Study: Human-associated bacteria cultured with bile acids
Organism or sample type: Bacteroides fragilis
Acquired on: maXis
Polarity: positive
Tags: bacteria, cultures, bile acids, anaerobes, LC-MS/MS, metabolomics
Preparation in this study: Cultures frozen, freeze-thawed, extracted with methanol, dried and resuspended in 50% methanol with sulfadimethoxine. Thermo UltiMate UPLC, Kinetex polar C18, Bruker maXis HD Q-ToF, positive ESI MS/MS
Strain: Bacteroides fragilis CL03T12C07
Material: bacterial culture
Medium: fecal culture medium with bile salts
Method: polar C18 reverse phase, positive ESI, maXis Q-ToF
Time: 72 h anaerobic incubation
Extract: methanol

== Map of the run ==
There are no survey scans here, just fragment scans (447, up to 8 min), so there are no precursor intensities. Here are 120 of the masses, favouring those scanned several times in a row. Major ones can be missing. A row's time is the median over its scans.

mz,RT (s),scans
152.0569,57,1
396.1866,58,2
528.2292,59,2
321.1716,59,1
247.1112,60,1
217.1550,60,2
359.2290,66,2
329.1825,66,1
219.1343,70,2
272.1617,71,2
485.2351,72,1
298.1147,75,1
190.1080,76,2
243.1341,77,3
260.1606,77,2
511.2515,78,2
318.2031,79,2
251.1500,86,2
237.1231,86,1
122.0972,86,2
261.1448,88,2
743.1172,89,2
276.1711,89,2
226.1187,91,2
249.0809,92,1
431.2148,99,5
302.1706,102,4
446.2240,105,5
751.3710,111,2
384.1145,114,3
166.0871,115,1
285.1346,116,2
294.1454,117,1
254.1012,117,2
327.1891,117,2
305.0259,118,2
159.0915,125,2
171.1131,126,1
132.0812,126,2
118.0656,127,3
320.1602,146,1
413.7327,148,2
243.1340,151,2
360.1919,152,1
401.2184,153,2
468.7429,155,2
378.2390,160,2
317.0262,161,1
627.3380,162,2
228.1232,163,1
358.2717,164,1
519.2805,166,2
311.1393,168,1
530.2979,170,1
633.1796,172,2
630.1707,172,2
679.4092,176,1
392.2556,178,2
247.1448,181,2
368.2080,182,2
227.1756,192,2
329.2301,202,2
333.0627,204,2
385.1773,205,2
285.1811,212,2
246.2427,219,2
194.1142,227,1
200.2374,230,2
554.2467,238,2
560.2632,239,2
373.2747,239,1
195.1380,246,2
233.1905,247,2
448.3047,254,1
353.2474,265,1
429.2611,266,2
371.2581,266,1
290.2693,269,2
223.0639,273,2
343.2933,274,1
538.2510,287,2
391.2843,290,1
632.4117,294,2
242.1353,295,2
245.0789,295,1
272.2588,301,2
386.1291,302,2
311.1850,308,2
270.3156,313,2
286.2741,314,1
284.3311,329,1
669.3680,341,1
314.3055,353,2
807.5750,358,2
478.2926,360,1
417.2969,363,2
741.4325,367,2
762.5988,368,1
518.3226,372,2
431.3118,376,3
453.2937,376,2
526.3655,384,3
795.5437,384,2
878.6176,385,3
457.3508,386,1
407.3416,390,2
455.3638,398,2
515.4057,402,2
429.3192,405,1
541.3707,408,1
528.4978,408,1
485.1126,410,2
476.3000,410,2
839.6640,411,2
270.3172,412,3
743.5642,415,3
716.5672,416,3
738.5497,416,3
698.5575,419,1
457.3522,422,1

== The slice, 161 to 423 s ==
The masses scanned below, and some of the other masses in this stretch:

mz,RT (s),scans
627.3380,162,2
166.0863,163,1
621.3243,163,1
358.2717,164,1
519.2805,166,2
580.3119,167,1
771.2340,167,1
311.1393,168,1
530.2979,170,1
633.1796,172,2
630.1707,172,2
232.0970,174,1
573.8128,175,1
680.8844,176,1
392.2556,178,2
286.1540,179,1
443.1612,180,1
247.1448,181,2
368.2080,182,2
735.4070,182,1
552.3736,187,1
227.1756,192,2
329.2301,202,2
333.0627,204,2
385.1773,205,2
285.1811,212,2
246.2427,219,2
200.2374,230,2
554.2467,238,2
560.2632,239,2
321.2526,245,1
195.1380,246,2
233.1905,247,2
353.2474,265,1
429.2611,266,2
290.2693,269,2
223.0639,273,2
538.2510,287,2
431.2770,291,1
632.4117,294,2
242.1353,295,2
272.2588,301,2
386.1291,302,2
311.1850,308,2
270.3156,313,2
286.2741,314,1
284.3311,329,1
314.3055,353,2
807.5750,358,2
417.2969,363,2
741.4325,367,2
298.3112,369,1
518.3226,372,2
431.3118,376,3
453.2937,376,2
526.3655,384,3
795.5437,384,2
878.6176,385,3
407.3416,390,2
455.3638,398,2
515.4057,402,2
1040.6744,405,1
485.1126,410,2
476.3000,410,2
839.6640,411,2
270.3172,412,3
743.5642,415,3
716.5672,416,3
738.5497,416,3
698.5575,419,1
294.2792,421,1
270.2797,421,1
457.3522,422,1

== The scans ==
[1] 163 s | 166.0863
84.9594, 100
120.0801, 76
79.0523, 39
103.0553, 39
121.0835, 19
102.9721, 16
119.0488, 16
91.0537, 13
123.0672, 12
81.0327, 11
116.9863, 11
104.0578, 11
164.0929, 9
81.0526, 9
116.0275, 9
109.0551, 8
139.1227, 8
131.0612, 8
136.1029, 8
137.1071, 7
Composition C9H12NO2+; not identified further. Some main peaks are unassigned, so the spectrum may be mixed.

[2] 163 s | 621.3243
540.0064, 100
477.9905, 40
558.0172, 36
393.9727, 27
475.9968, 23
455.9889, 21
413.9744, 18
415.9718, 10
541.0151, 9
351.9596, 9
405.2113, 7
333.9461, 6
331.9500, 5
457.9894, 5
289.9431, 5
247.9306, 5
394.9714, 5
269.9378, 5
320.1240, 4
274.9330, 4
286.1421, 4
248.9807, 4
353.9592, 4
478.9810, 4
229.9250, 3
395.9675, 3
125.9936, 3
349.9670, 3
Ion C29H45N6O9+, likely [M+H]+ of C29H44N6O9; structure open. Some main peaks are unassigned, so the spectrum may be mixed.

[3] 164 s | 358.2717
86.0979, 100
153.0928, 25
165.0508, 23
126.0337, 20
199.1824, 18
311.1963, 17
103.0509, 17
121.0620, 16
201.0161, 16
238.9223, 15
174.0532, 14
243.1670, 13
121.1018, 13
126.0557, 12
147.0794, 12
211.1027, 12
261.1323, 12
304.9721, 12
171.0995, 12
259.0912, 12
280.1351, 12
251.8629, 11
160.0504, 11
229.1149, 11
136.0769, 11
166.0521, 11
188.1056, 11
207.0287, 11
Composition C18H36N3O4+; not identified further. This scan alone may not settle the call.

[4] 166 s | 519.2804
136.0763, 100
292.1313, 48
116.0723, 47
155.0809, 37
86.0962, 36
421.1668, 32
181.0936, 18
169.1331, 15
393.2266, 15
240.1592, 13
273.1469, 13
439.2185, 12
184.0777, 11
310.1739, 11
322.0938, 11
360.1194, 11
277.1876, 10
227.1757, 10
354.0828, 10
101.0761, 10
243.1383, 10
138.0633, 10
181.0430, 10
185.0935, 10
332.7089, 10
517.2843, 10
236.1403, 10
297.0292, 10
Low-mass fragments fit 136.0763 C8H10NO+, 86.0962 C5H12N+.

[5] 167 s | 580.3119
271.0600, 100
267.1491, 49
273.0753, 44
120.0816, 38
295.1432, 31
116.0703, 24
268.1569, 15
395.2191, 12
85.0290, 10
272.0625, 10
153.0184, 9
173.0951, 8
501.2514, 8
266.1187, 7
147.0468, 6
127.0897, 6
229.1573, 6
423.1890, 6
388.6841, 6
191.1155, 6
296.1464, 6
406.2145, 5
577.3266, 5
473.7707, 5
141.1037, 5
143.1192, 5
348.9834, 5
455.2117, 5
Ion formula probably C31H42N5O6+.
Assigned peaks: m/z 85.0290 C4H5O2+; m/z 116.0703 C5H10NO2+; m/z 120.0816 C8H10N+; m/z 153.0184 C7H5O4+; m/z 266.1187 C17H16NO2+; m/z 267.1491 C17H19N2O+; m/z 268.1569 C15H18N5+; m/z 271.0600 C15H11O5+; m/z 273.0753 C15H13O5+; m/z 395.2191 C20H31N2O6+ loss of C11H11N3; m/z 501.2514 C29H33N4O4+
Possible structures for C31H41N5O6 [M+H]+ (probability): CC(NC(=O)C(NC(=O)C(Cc1ccccc1)NC(=O)C(N)Cc1ccccc1)C(C)C)C(=O)N1CCCC1C(=O)O (0.39); none of these (0.61)

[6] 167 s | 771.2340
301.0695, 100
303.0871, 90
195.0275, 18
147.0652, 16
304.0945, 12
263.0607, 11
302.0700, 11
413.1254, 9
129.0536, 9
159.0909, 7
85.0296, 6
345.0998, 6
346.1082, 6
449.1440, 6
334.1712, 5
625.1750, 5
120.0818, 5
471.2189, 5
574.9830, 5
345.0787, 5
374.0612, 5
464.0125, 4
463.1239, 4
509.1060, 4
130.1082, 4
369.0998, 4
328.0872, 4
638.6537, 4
Ion formula probably C34H43O20+.
Assigned peaks: m/z 147.0652 C6H11O4+; m/z 263.0607 C6H15O11+; m/z 301.0695 C16H13O6+; m/z 303.0871 C16H15O6+; m/z 304.0945 C16H16O6+•; m/z 413.1254 C22H21O8+; m/z 449.1440 C22H25O10+; m/z 625.1750 C28H33O16+ loss of C6H10O4
Possible structures for C34H42O20 [M+H]+ (probability): Kaempferol 4'-methyl ether 3-(2Glc-glucosylrutinoside), COc1ccc(-c2oc3cc(O)cc(O)c3c(=O)c2OC2OC(COC3OC(C)C(O)C(O)C3O)C(O)C(O)C2OC2OC(CO)C(O)C(O)C2O)cc1 (0.21); COc1cc(O)c2c(=O)c(OC3OC(CO)C(O)C(O)C3OC3OC(C)C(O)C(O)C3O)c(-c3ccc(OC4OC(CO)C(O)C(O)C4O)cc3)oc2c1 (0.05); none of these (0.74)

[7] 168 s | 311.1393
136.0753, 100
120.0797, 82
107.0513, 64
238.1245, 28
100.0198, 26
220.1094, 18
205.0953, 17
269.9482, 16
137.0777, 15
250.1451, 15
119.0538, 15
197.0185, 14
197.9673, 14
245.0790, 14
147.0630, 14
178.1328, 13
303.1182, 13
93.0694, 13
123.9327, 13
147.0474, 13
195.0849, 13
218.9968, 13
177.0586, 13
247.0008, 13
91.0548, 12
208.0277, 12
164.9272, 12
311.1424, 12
Ion C18H19N2O3+, likely [M+H]+ of C18H18N2O3; structure open. Some main peaks are unassigned, so the spectrum may be mixed.

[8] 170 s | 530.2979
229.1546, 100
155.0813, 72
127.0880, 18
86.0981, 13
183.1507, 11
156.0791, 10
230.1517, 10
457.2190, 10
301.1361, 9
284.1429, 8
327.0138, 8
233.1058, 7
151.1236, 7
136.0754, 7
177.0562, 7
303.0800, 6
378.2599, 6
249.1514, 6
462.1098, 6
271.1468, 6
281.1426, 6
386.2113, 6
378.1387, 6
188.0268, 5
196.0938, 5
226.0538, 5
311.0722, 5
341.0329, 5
Ion formula probably C27H40N5O6+. This scan alone may not settle the call.
Assigned peaks: m/z 136.0754 C8H10NO+; m/z 151.1236 C9H15N2+; m/z 155.0813 C7H11N2O2+; m/z 196.0938 C5H14N3O5+; m/z 229.1546 C11H21N2O3+; m/z 284.1429 C21H18N+
Possible structures for C27H39N5O6 [M+H]+ (probability): CCC(C)C(NC(=O)C1CCCN1C(=O)C(Cc1ccccc1)NC(=O)C1CCCN1C(=O)CN)C(=O)O (0.06); CC(C)CC(NC(=O)C1CCCN1C(=O)C(Cc1ccccc1)NC(=O)C1CCCN1C(=O)CN)C(=O)O (0.05); none of these (0.89)

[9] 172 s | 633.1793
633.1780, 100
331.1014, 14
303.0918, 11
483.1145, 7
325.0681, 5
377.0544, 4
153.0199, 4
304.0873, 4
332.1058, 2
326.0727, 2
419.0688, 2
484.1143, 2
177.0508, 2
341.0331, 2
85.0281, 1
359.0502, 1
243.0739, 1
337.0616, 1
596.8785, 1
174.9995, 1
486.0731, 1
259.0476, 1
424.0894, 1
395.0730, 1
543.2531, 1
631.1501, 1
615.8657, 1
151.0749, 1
Likely Hesperidin, COc1ccc(C2CC(=O)c3c(O)cc(OC4OC(COC5OC(C)C(O)C(O)C5O)C(O)C(O)C4O)cc3O2)cc1O or a close isomer (C28H34O15, [M+Na]+).
Assigned peaks: m/z 85.0281 C4H5O2+; m/z 151.0749 C9H11O2+; m/z 174.9995 C7H4NaO4+; m/z 303.0918 C9H19O11+; m/z 325.0681 C16H14NaO6+; m/z 341.0331 C8H14NaO13+; m/z 395.0730 C19H16NaO8+; m/z 633.1780 precursor
Possible structures for C28H34O15 [M+Na]+ (probability): Hesperidin, COc1ccc(C2CC(=O)c3c(O)cc(OC4OC(COC5OC(C)C(O)C(O)C5O)C(O)C(O)C4O)cc3O2)cc1O (0.29); Neohesperidin, COc1ccc(C2CC(=O)c3c(O)cc(OC4OC(CO)C(O)C(O)C4OC4OC(C)C(O)C(O)C4O)cc3O2)cc1O (0.10); COc1cc(C2CC(=O)c3c(O)cc(OC4OC(CO)C(O)C(O)C4OC4OC(C)C(O)C(O)C4O)cc3O2)ccc1O (0.04); none of these (0.57)

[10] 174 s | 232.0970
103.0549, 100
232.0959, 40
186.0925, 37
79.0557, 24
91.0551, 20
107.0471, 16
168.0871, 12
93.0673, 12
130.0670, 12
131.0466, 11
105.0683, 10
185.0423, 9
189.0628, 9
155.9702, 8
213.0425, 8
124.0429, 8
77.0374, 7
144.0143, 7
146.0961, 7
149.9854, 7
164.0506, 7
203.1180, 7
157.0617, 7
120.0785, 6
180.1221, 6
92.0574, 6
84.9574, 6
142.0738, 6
Ion formula probably C13H14NO3+.
Assigned peaks: m/z 91.0551 C7H7+ loss of C6H7NO3; m/z 103.0549 C8H7+ loss of C5H7NO3; m/z 146.0961 C10H12N+ loss of C3H2O3; m/z 186.0925 C12H12NO+ loss of CH2O2; m/z 232.0959 precursor

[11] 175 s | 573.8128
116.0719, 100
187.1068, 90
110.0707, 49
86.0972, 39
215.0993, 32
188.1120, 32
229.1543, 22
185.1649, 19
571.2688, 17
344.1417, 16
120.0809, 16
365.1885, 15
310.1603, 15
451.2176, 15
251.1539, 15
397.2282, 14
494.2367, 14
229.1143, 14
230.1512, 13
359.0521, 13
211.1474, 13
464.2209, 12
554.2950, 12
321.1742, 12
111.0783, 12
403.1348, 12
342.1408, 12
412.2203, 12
Low-mass fragments fit 120.0809 C8H10N+, 110.0707 C5H8N3+, 86.0972 C5H12N+.

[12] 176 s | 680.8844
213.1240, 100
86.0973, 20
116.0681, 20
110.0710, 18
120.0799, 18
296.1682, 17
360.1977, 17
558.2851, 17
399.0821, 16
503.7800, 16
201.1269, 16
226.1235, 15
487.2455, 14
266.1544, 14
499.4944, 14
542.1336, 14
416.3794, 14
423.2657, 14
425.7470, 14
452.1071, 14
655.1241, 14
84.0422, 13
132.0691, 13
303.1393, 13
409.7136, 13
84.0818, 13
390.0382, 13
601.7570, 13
Low-mass fragments fit 110.0710 C5H8N3+, 86.0973 C5H12N+, 84.0818 C5H10N+.

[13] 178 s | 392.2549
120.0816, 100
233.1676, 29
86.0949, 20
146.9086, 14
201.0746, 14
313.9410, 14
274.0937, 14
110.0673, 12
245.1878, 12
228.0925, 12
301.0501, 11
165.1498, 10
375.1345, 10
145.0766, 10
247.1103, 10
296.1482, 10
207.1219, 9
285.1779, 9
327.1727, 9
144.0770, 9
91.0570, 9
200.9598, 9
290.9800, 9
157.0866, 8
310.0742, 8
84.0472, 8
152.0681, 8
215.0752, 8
Ion formula probably C21H34N3O4+.

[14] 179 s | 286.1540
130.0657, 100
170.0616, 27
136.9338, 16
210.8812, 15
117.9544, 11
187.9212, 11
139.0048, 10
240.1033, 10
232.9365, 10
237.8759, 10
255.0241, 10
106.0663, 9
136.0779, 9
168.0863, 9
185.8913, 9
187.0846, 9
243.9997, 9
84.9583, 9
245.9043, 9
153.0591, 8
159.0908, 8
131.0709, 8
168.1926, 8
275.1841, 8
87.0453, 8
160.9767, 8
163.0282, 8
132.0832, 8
Ion formula probably C16H20N3O2+.
Assigned peaks: m/z 130.0657 C9H8N+ loss of C7H12N2O2; m/z 240.1033 C15H14NO2+ loss of CH6N2

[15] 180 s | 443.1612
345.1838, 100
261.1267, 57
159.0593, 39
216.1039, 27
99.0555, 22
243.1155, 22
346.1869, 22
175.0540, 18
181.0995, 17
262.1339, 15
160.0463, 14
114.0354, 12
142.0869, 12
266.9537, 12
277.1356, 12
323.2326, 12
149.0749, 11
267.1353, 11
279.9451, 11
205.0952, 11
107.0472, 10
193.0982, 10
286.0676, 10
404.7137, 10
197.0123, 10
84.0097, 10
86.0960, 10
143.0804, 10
Losses from the precursor: H3PO4 to 345.1838. Low-mass fragments fit 142.0869 C7H12NO2+, 99.0555 C4H7N2O+, 86.0960 C5H12N+.

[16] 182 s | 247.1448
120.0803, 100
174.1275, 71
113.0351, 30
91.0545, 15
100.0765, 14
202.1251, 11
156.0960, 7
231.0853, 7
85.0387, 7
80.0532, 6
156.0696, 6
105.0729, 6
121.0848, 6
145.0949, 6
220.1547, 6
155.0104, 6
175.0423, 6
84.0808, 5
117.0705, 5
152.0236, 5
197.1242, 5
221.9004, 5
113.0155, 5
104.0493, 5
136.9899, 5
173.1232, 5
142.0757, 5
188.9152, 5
Ion formula probably C14H19N2O2+.
Assigned peaks: m/z 84.0808 C5H10N+ loss of C9H9NO2; m/z 91.0545 C7H7+ loss of C7H12N2O2; m/z 100.0765 C5H10NO+ loss of C9H9NO; m/z 104.0493 C7H6N+ loss of C7H13NO2; m/z 113.0351 C4H5N2O2+ loss of C10H14; m/z 117.0705 C9H9+ loss of C5H10N2O2; m/z 120.0803 C8H10N+ loss of C6H9NO2; m/z 174.1275 C12H16N+ loss of C2H3NO2

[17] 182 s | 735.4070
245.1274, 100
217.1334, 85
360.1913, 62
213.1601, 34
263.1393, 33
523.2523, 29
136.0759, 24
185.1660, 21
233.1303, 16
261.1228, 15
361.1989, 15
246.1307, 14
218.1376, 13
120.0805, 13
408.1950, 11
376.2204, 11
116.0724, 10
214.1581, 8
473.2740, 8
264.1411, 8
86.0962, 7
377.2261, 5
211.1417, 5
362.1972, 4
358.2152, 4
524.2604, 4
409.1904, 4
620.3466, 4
[M+H]+ of C39H54N6O8; a weak lead is CC(C)CC(N)C(=O)NC(C(=O)NC(Cc1ccc(O)cc1)C(=O)N1CCCC1C(=O)NC(Cc1ccccc1)C(=O)N1CCCC1C(=O)O)C(C)C or something close to it.
Assigned peaks: m/z 86.0962 C5H12N+; m/z 120.0805 C8H10N+; m/z 136.0759 C8H10NO+; m/z 185.1660 C10H21N2O+; m/z 211.1417 C6H19N4O4+; m/z 213.1601 C11H21N2O2+; m/z 214.1581 C15H20N+; m/z 217.1334 C13H17N2O+; m/z 261.1228 C14H17N2O3+; m/z 263.1393 C14H19N2O3+; m/z 360.1913 C19H26N3O4+; m/z 376.2204 C15H30N5O6+; m/z 523.2523 C23H35N6O8+
Possible structures for C39H54N6O8 [M+H]+ (probability): CC(C)CC(N)C(=O)NC(C(=O)NC(Cc1ccc(O)cc1)C(=O)N1CCCC1C(=O)NC(Cc1ccccc1)C(=O)N1CCCC1C(=O)O)C(C)C (0.38); CCC(C)C(NC(=O)C(N)C(C)C)C(=O)NC(Cc1ccc(O)cc1)C(=O)N1CCCC1C(=O)NC(Cc1ccccc1)C(=O)N1CCCC1C(=O)O (in silico) (0.03); none of these (0.59)

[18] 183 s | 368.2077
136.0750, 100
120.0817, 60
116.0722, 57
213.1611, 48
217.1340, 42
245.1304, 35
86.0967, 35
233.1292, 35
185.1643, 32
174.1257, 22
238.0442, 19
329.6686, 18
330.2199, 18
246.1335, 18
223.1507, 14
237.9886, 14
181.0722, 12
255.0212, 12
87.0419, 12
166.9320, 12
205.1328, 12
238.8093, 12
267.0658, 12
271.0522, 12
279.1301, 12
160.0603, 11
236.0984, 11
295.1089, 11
Low-mass fragments fit 120.0817 C8H10N+, 86.0967 C5H12N+.

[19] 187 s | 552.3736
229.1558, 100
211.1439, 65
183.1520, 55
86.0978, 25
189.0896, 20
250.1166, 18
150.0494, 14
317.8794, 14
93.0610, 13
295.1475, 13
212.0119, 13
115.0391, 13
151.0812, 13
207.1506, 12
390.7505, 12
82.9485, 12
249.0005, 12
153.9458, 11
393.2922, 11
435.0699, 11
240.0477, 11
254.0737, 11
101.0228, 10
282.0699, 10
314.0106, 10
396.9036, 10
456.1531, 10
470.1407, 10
Ion formula probably C28H50N5O6+.

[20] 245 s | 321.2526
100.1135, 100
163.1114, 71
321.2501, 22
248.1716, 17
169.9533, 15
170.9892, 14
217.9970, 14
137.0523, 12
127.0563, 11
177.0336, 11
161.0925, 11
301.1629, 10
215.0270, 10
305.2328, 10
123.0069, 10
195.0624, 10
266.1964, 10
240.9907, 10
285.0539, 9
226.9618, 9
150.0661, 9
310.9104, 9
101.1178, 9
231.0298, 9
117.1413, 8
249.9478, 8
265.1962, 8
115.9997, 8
Ion formula probably C19H33N2O2+. Possibly formed in the source.

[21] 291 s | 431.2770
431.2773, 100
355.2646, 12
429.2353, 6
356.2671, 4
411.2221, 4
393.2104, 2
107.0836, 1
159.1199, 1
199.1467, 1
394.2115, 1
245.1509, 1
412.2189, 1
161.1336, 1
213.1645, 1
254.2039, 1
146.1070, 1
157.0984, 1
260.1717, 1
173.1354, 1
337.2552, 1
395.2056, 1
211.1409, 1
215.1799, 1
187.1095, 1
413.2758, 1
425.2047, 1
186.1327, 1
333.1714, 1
cholic acid, CC(CCC(=O)O)C1CCC2C3C(O)CC4CC(O)CCC4(C)C3CC(O)C12C or a close isomer (C24H40O5, [M+Na]+). Likely class: Steroids and steroid derivatives.
Assigned peaks: m/z 161.1336 C12H17+; m/z 187.1095 C11H16NaO+; m/z 213.1645 C16H21+; m/z 215.1799 C16H23+; m/z 245.1509 C14H22NaO2+ loss of C10H18O3; m/z 337.2552 C24H33O+; m/z 355.2646 C24H35O2+; m/z 431.2773 precursor
Possible structures for C24H40O5 [M+Na]+ (probability): cholic acid, CC(CCC(=O)O)C1CCC2C3C(O)CC4CC(O)CCC4(C)C3CC(O)C12C (0.38); 1,3,12-Trihydroxycholan-24-oic acid, CC(CCC(=O)O)C1CCC2C3CCC4CC(O)CC(O)C4(C)C3CC(O)C12C (0.09); 3alpha,11beta,12beta-Trihydroxy-5beta-cholan-24-oic Acid, CC(CCC(=O)O)C1CCC2C3CCC4CC(O)CCC4(C)C3C(O)C(O)C12C (0.07); 3alpha,12alpha,15alpha-Trihydroxy-5beta-cholan-24-oic Acid, CC(CCC(=O)O)C1CC(O)C2C3CCC4CC(O)CCC4(C)C3CC(O)C12C (0.05); 3alpha,12alpha,16alpha-Trihydroxy-5beta-cholan-24-oic Acid, CC(CCC(=O)O)C1C(O)CC2C3CCC4CC(O)CCC4(C)C3CC(O)C21C (0.04); none of these (0.37)

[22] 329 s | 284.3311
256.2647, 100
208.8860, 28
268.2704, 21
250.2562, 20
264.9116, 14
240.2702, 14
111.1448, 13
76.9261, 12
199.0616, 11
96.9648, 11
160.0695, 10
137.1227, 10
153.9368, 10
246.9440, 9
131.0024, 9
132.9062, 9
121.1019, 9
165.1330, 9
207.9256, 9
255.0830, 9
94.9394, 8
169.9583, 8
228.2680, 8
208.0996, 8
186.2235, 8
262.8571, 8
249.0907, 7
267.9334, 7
Ion formula probably C19H42N+. Some main peaks are unassigned, so the spectrum may be mixed.

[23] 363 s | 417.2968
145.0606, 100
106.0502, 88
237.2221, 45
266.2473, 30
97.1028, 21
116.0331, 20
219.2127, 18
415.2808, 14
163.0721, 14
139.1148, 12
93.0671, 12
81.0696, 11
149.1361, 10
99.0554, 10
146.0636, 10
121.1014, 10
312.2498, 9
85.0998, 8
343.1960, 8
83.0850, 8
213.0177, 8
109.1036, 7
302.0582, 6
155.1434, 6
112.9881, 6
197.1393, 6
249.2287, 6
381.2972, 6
Ion C21H41N2O6+, likely [M+H]+ of C21H40N2O6; structure open. Likely class: Carboxylic acids and derivatives.
Assigned peaks: m/z 81.0696 C6H9+; m/z 83.0850 C6H11+; m/z 99.0554 C4H7N2O+; m/z 106.0502 C3H8NO3+; m/z 121.1014 C9H13+; m/z 145.0606 C5H9N2O3+; m/z 155.1434 C10H19O+; m/z 163.0721 C5H11N2O4+; m/z 237.2221 C16H29O+ loss of C5H12N2O5; m/z 266.2473 C17H32NO+ loss of C4H9NO5
Possible structures for C21H40N2O6 [M+H]+ (probability): CCCCCCCCCCCCCC(O)CC(=O)NCC(=O)NC(CO)C(=O)O (in silico) (0.18); CC(C)CCCCCCCCCCC(O)CC(=O)NCC(=O)NC(CO)C(=O)O (in silico) (0.04); none of these (0.78)

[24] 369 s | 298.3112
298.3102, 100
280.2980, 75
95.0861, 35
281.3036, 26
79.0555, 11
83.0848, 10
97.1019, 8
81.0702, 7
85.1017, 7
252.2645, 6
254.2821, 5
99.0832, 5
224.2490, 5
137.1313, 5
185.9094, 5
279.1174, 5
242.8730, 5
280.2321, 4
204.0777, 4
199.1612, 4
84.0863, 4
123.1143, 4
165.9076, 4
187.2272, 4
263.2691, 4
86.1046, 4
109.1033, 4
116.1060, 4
Composition C19H40NO+; not identified further.

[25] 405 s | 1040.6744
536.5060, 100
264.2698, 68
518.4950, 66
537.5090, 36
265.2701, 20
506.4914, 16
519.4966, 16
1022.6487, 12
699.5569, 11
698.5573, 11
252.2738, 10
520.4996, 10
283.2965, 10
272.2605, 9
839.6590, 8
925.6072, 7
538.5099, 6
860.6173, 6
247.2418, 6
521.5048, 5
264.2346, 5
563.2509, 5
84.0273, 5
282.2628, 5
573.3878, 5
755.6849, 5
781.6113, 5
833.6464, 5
Ion formula probably C52H98NO19+.

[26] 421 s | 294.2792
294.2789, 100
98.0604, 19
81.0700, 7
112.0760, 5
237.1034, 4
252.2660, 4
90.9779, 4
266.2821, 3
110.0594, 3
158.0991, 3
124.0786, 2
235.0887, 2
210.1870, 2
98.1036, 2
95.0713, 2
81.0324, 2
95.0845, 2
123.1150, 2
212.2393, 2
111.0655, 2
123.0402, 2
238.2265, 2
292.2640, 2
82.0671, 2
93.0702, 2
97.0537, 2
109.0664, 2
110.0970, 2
Composition C19H36NO+; not identified further.
Assigned peaks: m/z 81.0700 C6H9+; m/z 93.0702 C7H9+; m/z 98.0604 C5H8NO+ loss of C14H28; m/z 110.0594 C6H8NO+ loss of C13H28; m/z 110.0970 C7H12N+ loss of C12H24O; m/z 112.0760 C6H10NO+ loss of C13H26; m/z 294.2789 precursor

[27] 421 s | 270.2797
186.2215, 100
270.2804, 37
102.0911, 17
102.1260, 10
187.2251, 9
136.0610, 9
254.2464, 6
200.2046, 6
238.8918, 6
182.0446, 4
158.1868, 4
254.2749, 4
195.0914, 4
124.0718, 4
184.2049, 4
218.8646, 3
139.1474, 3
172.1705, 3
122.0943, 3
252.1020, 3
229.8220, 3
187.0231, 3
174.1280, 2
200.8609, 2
Composition C17H36NO+; not identified further.
Assigned peaks: m/z 102.0911 C5H12NO+ loss of C12H24; m/z 186.2215 C12H28N+ loss of C5H8O; m/z 270.2804 precursor
Possible structures for C17H35NO [M+H]+ (probability): N-dodecylpentanamide, CCCCCCCCCCCCNC(=O)CCCC (0.10); 3-methyl-N-(10-methylundecyl)butanamide, CC(C)CCCCCCCCCNC(=O)CC(C)C (0.04); none of these (0.86)

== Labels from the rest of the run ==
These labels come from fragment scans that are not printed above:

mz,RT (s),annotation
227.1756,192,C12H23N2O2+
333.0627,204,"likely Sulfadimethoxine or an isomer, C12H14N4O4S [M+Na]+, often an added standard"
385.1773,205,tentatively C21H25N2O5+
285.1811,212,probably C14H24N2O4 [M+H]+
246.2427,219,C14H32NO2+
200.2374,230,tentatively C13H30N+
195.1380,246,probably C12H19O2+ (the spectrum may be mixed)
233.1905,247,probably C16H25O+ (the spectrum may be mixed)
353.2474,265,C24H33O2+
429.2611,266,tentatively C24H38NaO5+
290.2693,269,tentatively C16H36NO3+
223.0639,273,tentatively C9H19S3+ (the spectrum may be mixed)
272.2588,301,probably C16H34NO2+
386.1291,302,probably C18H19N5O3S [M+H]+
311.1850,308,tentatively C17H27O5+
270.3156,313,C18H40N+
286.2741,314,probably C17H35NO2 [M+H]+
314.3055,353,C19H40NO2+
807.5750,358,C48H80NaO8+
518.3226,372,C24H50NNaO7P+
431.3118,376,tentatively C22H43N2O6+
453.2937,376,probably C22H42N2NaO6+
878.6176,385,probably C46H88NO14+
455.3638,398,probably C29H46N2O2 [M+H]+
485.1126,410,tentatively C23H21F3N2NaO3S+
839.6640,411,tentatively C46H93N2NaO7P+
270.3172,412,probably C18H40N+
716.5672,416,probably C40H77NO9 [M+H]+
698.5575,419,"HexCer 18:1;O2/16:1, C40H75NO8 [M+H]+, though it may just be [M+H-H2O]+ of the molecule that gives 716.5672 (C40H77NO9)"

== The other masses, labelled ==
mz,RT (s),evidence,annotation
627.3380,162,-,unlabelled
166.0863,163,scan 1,probably C9H12NO2+ (the spectrum may be mixed)
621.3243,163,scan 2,probably C29H44N6O9 [M+H]+ (the spectrum may be mixed)
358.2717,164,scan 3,probably C18H36N3O4+
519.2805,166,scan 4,unlabelled
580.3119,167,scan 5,tentatively C31H42N5O6+
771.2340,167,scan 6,tentatively C34H43O20+
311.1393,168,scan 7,probably C18H18N2O3 [M+H]+ (the spectrum may be mixed)
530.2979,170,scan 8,tentatively C27H40N5O6+
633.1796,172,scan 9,"likely Hesperidin or an isomer, C28H34O15 [M+Na]+"
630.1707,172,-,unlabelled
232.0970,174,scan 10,tentatively C13H14NO3+
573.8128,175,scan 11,unlabelled
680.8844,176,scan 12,unlabelled
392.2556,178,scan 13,tentatively C21H34N3O4+
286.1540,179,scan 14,tentatively C16H20N3O2+
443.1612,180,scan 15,unlabelled
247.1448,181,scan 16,tentatively C14H19N2O2+
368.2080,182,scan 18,unlabelled
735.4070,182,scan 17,"tentatively CC(C)CC(N)C(=O)NC(C(=O)NC(Cc1ccc(O)cc1)C(=O)N1CCCC1C(=O)NC(Cc1ccccc1)C(=O)N1CCCC1C(=O)O)C(C)C or an isomer, C39H54N6O8 [M+H]+"
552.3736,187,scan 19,tentatively C28H50N5O6+
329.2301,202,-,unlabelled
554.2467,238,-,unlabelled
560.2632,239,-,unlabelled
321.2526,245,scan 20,tentatively C19H33N2O2+
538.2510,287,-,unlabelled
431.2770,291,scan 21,"cholic acid or an isomer, C24H40O5 [M+Na]+"
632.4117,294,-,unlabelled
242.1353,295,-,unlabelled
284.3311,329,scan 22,tentatively C19H42N+ (the spectrum may be mixed)
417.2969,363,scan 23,probably C21H40N2O6 [M+H]+
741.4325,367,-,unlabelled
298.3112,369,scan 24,probably C19H40NO+
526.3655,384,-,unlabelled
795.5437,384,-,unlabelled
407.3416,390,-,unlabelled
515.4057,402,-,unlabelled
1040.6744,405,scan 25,tentatively C52H98NO19+
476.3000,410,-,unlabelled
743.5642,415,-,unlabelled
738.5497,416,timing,probably [M+Na]+ of the molecule that gives 716.5672 (C40H77NO9)
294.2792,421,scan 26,C19H36NO+
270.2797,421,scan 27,C17H36NO+
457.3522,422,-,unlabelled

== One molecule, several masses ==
- At 416 s, 2 masses probably come from one molecule, C40H77NO9: 716.5672 [M+H]+ and 738.5497 [M+Na]+.